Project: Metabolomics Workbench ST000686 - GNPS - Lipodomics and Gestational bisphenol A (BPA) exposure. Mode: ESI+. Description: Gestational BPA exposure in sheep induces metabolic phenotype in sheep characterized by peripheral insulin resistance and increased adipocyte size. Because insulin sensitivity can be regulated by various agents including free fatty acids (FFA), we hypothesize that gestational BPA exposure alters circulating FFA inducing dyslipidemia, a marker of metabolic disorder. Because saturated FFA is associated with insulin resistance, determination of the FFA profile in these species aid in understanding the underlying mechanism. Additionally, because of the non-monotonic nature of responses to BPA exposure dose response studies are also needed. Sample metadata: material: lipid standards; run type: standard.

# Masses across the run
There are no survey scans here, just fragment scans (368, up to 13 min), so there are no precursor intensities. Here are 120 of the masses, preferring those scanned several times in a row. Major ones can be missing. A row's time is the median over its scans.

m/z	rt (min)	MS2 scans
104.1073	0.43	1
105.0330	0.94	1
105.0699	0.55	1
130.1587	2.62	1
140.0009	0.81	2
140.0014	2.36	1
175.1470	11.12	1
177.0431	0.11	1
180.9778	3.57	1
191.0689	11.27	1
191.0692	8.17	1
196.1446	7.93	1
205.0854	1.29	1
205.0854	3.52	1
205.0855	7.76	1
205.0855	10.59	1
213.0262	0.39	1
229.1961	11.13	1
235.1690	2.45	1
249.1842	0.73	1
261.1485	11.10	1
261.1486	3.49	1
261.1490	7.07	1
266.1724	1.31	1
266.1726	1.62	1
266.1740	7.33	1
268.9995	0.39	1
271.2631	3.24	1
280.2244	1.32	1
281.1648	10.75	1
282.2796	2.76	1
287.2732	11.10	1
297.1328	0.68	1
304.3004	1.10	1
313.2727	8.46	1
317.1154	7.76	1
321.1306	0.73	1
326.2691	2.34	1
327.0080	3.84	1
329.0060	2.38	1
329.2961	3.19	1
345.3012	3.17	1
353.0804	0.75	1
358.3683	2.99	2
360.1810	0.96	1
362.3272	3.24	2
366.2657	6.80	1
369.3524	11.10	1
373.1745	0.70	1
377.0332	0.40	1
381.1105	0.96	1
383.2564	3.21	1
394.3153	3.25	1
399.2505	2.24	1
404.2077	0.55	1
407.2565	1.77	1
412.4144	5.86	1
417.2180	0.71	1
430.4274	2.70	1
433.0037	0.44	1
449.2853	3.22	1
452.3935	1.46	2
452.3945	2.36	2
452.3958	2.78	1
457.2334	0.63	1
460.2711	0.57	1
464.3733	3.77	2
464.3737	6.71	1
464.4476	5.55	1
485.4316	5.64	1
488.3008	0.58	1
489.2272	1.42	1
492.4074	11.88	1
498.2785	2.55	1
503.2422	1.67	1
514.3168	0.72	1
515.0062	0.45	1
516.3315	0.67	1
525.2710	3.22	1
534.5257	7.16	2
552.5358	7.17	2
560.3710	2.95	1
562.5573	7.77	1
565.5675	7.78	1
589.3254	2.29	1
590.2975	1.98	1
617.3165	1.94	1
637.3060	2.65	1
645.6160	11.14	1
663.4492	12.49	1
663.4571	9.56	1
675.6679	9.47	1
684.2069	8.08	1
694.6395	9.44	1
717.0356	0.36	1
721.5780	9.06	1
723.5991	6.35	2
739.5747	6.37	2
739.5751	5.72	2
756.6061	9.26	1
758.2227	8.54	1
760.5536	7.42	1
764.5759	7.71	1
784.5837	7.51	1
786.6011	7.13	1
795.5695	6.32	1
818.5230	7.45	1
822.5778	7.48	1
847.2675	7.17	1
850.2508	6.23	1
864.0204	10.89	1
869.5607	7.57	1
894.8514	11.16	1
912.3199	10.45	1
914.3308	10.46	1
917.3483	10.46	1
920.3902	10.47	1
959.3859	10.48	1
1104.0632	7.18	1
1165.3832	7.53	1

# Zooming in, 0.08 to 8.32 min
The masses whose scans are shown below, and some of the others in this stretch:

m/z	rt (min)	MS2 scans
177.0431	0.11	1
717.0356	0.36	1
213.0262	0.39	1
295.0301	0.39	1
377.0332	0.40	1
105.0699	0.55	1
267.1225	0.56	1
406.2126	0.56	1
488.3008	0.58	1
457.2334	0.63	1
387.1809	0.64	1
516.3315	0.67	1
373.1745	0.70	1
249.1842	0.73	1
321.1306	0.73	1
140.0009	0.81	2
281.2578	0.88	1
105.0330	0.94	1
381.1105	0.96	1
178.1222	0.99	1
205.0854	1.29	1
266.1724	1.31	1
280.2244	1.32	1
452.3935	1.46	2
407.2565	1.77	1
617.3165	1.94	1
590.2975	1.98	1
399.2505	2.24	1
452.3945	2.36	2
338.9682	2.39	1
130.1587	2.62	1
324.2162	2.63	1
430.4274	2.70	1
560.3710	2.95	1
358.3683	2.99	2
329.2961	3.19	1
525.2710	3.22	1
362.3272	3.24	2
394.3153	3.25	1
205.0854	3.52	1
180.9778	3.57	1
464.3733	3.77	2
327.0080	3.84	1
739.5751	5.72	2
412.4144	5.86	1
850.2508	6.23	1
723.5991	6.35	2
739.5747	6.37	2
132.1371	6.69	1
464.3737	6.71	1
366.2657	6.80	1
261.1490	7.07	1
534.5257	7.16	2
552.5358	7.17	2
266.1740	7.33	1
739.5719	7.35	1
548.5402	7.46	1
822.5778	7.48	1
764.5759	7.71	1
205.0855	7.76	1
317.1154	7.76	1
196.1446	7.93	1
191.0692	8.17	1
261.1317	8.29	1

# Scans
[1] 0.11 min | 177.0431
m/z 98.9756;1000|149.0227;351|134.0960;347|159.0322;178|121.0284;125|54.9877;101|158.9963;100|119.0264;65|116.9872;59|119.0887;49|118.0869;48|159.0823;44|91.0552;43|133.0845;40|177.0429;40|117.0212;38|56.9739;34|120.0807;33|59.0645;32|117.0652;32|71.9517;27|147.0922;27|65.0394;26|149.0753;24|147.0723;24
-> Neutral losses: H2O to 159.0322.

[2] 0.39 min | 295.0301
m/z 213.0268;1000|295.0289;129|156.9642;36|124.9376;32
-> Level 4: C12H15BrF3+.
Peak formulas, by exact mass:
213.0268 = C10H14Br+ (C2HF3 lost)
295.0289 = precursor

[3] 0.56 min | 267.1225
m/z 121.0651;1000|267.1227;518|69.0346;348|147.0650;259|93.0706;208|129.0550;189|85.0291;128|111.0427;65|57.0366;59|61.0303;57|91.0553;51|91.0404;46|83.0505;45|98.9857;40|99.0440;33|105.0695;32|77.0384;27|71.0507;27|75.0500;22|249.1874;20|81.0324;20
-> Composition C14H19O5+; not identified further.
Peak formulas, by exact mass:
85.0291 = C4H5O2+ (C10H14O3 lost)
93.0706 = C7H9+ (C7H10O5 lost)
121.0651 = C8H9O+ (C6H10O4 lost)
129.0550 = C6H9O3+ (C8H10O2 lost)
147.0650 = C6H11O4+ (C8H8O lost)
267.1227 = precursor
Possible structures for C14H20O6 [M+H-H2O]+ (probability):
Cc1ccc(C2OC(CO)C(O)C(C(O)CO)O2)cc1: 6%
Cc1ccc(C2OCC(O)C(C(O)C(O)CO)O2)cc1: 6%
none of these: 88%

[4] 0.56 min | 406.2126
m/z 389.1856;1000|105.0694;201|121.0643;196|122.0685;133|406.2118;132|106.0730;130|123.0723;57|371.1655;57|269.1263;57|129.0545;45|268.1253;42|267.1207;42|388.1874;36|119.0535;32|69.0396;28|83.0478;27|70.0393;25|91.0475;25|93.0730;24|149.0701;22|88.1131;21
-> Neutral losses: NH3 to 389.1856. Fragments with one fitting formula: 105.0694 C8H9+. Formula candidates: C19H33N3NaO3S+ 0.08.

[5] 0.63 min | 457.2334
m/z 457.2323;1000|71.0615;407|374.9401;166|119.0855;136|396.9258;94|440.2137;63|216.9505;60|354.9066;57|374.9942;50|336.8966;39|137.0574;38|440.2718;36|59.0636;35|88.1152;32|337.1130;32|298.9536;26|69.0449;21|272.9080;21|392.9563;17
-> Fragments with one fitting formula: 119.0855 C9H11+, 69.0449 C3H5N2+.

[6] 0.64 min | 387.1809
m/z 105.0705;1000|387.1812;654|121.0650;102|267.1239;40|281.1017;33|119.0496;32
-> Composition C22H27O6+; not identified further.
Peak formulas, by exact mass:
105.0705 = C8H9+
121.0650 = C8H9O+
387.1812 = precursor

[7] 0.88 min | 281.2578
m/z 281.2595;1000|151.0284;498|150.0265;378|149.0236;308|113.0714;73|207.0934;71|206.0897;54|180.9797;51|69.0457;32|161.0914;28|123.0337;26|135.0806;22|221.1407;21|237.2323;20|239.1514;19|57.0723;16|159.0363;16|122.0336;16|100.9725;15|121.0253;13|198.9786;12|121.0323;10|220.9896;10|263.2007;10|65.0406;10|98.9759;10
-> Fragments with one fitting formula: 113.0714 C5H9N2O+.

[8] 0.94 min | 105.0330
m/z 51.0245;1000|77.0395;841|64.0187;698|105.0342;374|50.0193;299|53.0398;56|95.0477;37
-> Composition C7H5O+; not identified further. May be an in-source fragment. Much of the strong signal is not assigned to this ion.

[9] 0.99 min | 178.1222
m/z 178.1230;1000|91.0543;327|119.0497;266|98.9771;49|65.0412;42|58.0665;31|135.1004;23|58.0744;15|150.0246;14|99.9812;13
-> Ion formula probably C11H16NO+. May be an in-source fragment.
Peak formulas, by exact mass:
91.0543 = C7H7+ (C4H9NO lost)
119.0497 = C8H7O+ (C3H9N lost)
178.1230 = precursor

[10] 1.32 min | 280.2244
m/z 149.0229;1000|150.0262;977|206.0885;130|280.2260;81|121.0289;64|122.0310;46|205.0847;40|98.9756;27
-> Ion formula probably C15H31NNaO2+. Another ion of the same compound would help confirm this. Much of the strong signal is not assigned to this ion.

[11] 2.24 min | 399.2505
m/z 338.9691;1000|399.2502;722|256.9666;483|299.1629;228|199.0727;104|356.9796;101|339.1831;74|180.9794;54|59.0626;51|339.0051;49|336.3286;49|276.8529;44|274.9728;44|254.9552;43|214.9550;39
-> Ion formula probably C18H40O7P+.

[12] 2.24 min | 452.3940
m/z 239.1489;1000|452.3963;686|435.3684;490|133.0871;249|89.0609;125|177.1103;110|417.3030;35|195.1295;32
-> Ion formula probably C24H54NO6+. This scan alone may not settle the call.
Peak formulas, by exact mass:
239.1489 = C10H23O6+
435.3684 = C24H51O6+ (NH3 lost)
452.3963 = precursor
Possible structures for C24H50O6 [M+NH4]+ (probability):
CCCCCCCCCCCCCCOCCOCCOCCOCCOCCO: 27%
none of these: 73%

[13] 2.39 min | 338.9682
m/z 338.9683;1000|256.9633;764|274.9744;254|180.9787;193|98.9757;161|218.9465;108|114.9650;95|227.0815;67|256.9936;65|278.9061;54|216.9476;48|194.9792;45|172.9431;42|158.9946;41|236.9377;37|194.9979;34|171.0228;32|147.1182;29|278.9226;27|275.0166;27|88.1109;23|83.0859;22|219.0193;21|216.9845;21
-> Likely inorganic or metal-containing ion.

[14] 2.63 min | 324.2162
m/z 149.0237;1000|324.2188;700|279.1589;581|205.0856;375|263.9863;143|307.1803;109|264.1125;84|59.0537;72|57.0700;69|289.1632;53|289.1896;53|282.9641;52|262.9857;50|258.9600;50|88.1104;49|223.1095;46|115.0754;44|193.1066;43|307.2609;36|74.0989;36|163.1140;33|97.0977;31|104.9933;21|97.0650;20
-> Neutral losses: C2H7N to 279.1589. Fragments with one fitting formula: 57.0700 C4H9+. Formula candidates: C18H30NO4+ 0.08.

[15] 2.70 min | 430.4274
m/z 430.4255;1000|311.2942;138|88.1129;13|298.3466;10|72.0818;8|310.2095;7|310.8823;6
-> Fragments with one fitting formula: 88.1129 C5H14N+. Formula candidates: C26H56NO3+ 0.10.

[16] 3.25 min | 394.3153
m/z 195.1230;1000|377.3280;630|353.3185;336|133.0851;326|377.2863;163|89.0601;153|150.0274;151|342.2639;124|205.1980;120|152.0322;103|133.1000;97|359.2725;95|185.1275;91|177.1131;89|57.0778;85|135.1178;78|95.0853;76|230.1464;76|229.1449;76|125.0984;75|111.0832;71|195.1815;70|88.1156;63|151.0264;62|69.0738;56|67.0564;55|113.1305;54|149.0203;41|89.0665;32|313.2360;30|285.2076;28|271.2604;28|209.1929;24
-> Fragments with one fitting formula: 135.1178 C10H15+, 95.0853 C7H11+, 89.0601 C4H9O2+.

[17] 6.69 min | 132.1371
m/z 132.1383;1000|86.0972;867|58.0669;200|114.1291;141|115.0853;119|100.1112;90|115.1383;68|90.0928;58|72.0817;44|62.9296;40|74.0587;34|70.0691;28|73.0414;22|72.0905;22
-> Neutral losses: CH4O to 100.1112. Fragments with one fitting formula: 86.0972 C5H12N+.

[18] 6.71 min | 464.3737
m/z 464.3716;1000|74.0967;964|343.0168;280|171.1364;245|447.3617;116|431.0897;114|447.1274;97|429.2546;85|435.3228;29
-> Ion formula probably C28H50NO4+. Class: Steroids and steroid derivatives. This scan alone may not settle the call.
Peak formulas, by exact mass:
74.0967 = C4H12N+
464.3716 = precursor

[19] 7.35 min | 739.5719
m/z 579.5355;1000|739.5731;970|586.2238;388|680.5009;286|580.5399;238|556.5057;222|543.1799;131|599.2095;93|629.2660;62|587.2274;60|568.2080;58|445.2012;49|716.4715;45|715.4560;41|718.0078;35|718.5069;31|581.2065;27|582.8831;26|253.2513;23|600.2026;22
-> Tentatively the lipid PE-Cer 38:1;O2 (C40H81N2O6P, [M+Na]+). Another ion of the same compound would help confirm this.
Peak formulas, by exact mass:
556.5057 = C35H67NNaO2+ (C5H14NO4P lost)
680.5009 = C37H72NNaO6P+ (C3H9N lost)
739.5731 = precursor

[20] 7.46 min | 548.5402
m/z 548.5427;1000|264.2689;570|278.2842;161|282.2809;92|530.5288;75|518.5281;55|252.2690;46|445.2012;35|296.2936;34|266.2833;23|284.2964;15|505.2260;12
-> [M+H-H2O]+ of Cer 18:1;O2/18:0, C36H71NO3 (rule-based lipid annotation).
Peak formulas, by exact mass:
252.2690 = C17H34N+
264.2689 = C18H34N+
278.2842 = C19H36N+
296.2936 = C19H38NO+
518.5281 = C35H68NO+ (CH2O lost)
530.5288 = C36H68NO+ (H2O lost)
548.5427 = precursor

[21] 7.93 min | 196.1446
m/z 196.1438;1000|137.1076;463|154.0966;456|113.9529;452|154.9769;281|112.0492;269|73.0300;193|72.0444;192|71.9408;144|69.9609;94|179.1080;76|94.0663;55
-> Neutral losses: C3H6 to 154.0966. Fragments with one fitting formula: 137.1076 C8H13N2+, 72.0444 C3H6NO+.

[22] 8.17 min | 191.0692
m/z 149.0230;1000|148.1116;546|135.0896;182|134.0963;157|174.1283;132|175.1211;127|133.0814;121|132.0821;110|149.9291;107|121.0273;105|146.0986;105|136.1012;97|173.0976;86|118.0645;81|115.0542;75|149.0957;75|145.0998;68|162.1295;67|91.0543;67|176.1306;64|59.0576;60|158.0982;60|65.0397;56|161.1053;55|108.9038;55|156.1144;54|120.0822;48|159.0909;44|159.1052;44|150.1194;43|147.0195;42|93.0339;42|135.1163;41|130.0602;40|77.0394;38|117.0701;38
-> Neutral losses: C3H6 to 149.0230. Fragments with one fitting formula: 118.0645 C8H8N+, 115.0542 C9H7+, 91.0543 C7H7+.

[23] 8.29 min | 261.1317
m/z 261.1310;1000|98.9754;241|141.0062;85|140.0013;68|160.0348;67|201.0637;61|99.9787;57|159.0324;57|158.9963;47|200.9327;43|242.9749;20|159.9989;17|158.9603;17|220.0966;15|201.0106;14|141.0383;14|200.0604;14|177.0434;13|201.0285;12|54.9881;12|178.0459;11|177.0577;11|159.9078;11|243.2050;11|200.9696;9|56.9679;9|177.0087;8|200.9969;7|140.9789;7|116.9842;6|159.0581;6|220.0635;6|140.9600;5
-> Probably not a sample metabolite as such: calcium adduct ion, CaC10H25N2OS+.

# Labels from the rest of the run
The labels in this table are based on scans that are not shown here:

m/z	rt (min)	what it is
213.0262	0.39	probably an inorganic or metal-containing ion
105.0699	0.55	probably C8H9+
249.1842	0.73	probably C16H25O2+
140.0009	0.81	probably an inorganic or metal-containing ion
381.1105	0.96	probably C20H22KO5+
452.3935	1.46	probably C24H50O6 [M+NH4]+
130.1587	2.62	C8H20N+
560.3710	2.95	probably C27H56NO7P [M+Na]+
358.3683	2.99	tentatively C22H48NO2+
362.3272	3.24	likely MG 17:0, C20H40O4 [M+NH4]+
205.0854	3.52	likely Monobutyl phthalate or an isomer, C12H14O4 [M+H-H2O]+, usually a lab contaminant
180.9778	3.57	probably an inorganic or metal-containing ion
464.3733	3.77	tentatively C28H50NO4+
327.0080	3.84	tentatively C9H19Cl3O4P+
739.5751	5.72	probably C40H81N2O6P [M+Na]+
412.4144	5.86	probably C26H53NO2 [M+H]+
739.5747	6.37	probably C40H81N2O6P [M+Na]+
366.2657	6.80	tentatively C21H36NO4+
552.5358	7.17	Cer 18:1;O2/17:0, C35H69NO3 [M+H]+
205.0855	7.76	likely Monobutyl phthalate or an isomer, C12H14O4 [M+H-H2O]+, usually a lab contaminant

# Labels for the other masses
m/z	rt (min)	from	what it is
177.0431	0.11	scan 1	unlabelled
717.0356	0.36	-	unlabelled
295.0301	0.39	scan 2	C12H15BrF3+
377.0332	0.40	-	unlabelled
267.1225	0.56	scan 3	C14H19O5+
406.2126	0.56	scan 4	unlabelled
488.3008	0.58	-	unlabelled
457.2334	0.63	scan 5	unlabelled
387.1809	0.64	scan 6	C22H27O6+
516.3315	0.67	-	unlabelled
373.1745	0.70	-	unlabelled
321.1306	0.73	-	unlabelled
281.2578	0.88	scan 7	unlabelled
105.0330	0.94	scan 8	probably C7H5O+ (the spectrum may be mixed)
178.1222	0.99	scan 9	tentatively C11H16NO+
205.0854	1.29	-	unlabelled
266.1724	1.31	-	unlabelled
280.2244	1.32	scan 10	tentatively C15H31NNaO2+ (the spectrum may be mixed)
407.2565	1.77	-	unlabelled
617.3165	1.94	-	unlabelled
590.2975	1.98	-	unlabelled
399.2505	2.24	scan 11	tentatively C18H40O7P+
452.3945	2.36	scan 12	tentatively C24H54NO6+
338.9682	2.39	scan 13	probably an inorganic or metal-containing ion
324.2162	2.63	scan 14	unlabelled
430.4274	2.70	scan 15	unlabelled
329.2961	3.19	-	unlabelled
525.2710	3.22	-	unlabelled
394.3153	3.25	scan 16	unlabelled
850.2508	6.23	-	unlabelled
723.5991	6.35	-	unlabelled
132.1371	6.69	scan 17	unlabelled
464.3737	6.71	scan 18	tentatively C28H50NO4+
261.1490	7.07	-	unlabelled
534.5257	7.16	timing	probably [M+H-H2O]+ of the molecule that gives 552.5358 (Cer 18:1;O2/17:0)
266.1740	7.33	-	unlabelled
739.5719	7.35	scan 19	tentatively PE-Cer 38:1;O2, C40H81N2O6P [M+Na]+
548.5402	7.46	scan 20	Cer 18:1;O2/18:0, C36H71NO3 [M+H-H2O]+
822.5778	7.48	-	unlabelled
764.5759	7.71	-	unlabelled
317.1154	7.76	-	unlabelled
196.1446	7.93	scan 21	unlabelled
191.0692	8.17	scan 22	unlabelled
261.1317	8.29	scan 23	probably a calcium adduct ion

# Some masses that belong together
- At 7.17 min, 2 masses probably come from one molecule, Cer 18:1;O2/17:0 (C35H69NO3): 552.5358 [M+H]+ and 534.5257 [M+H-H2O]+.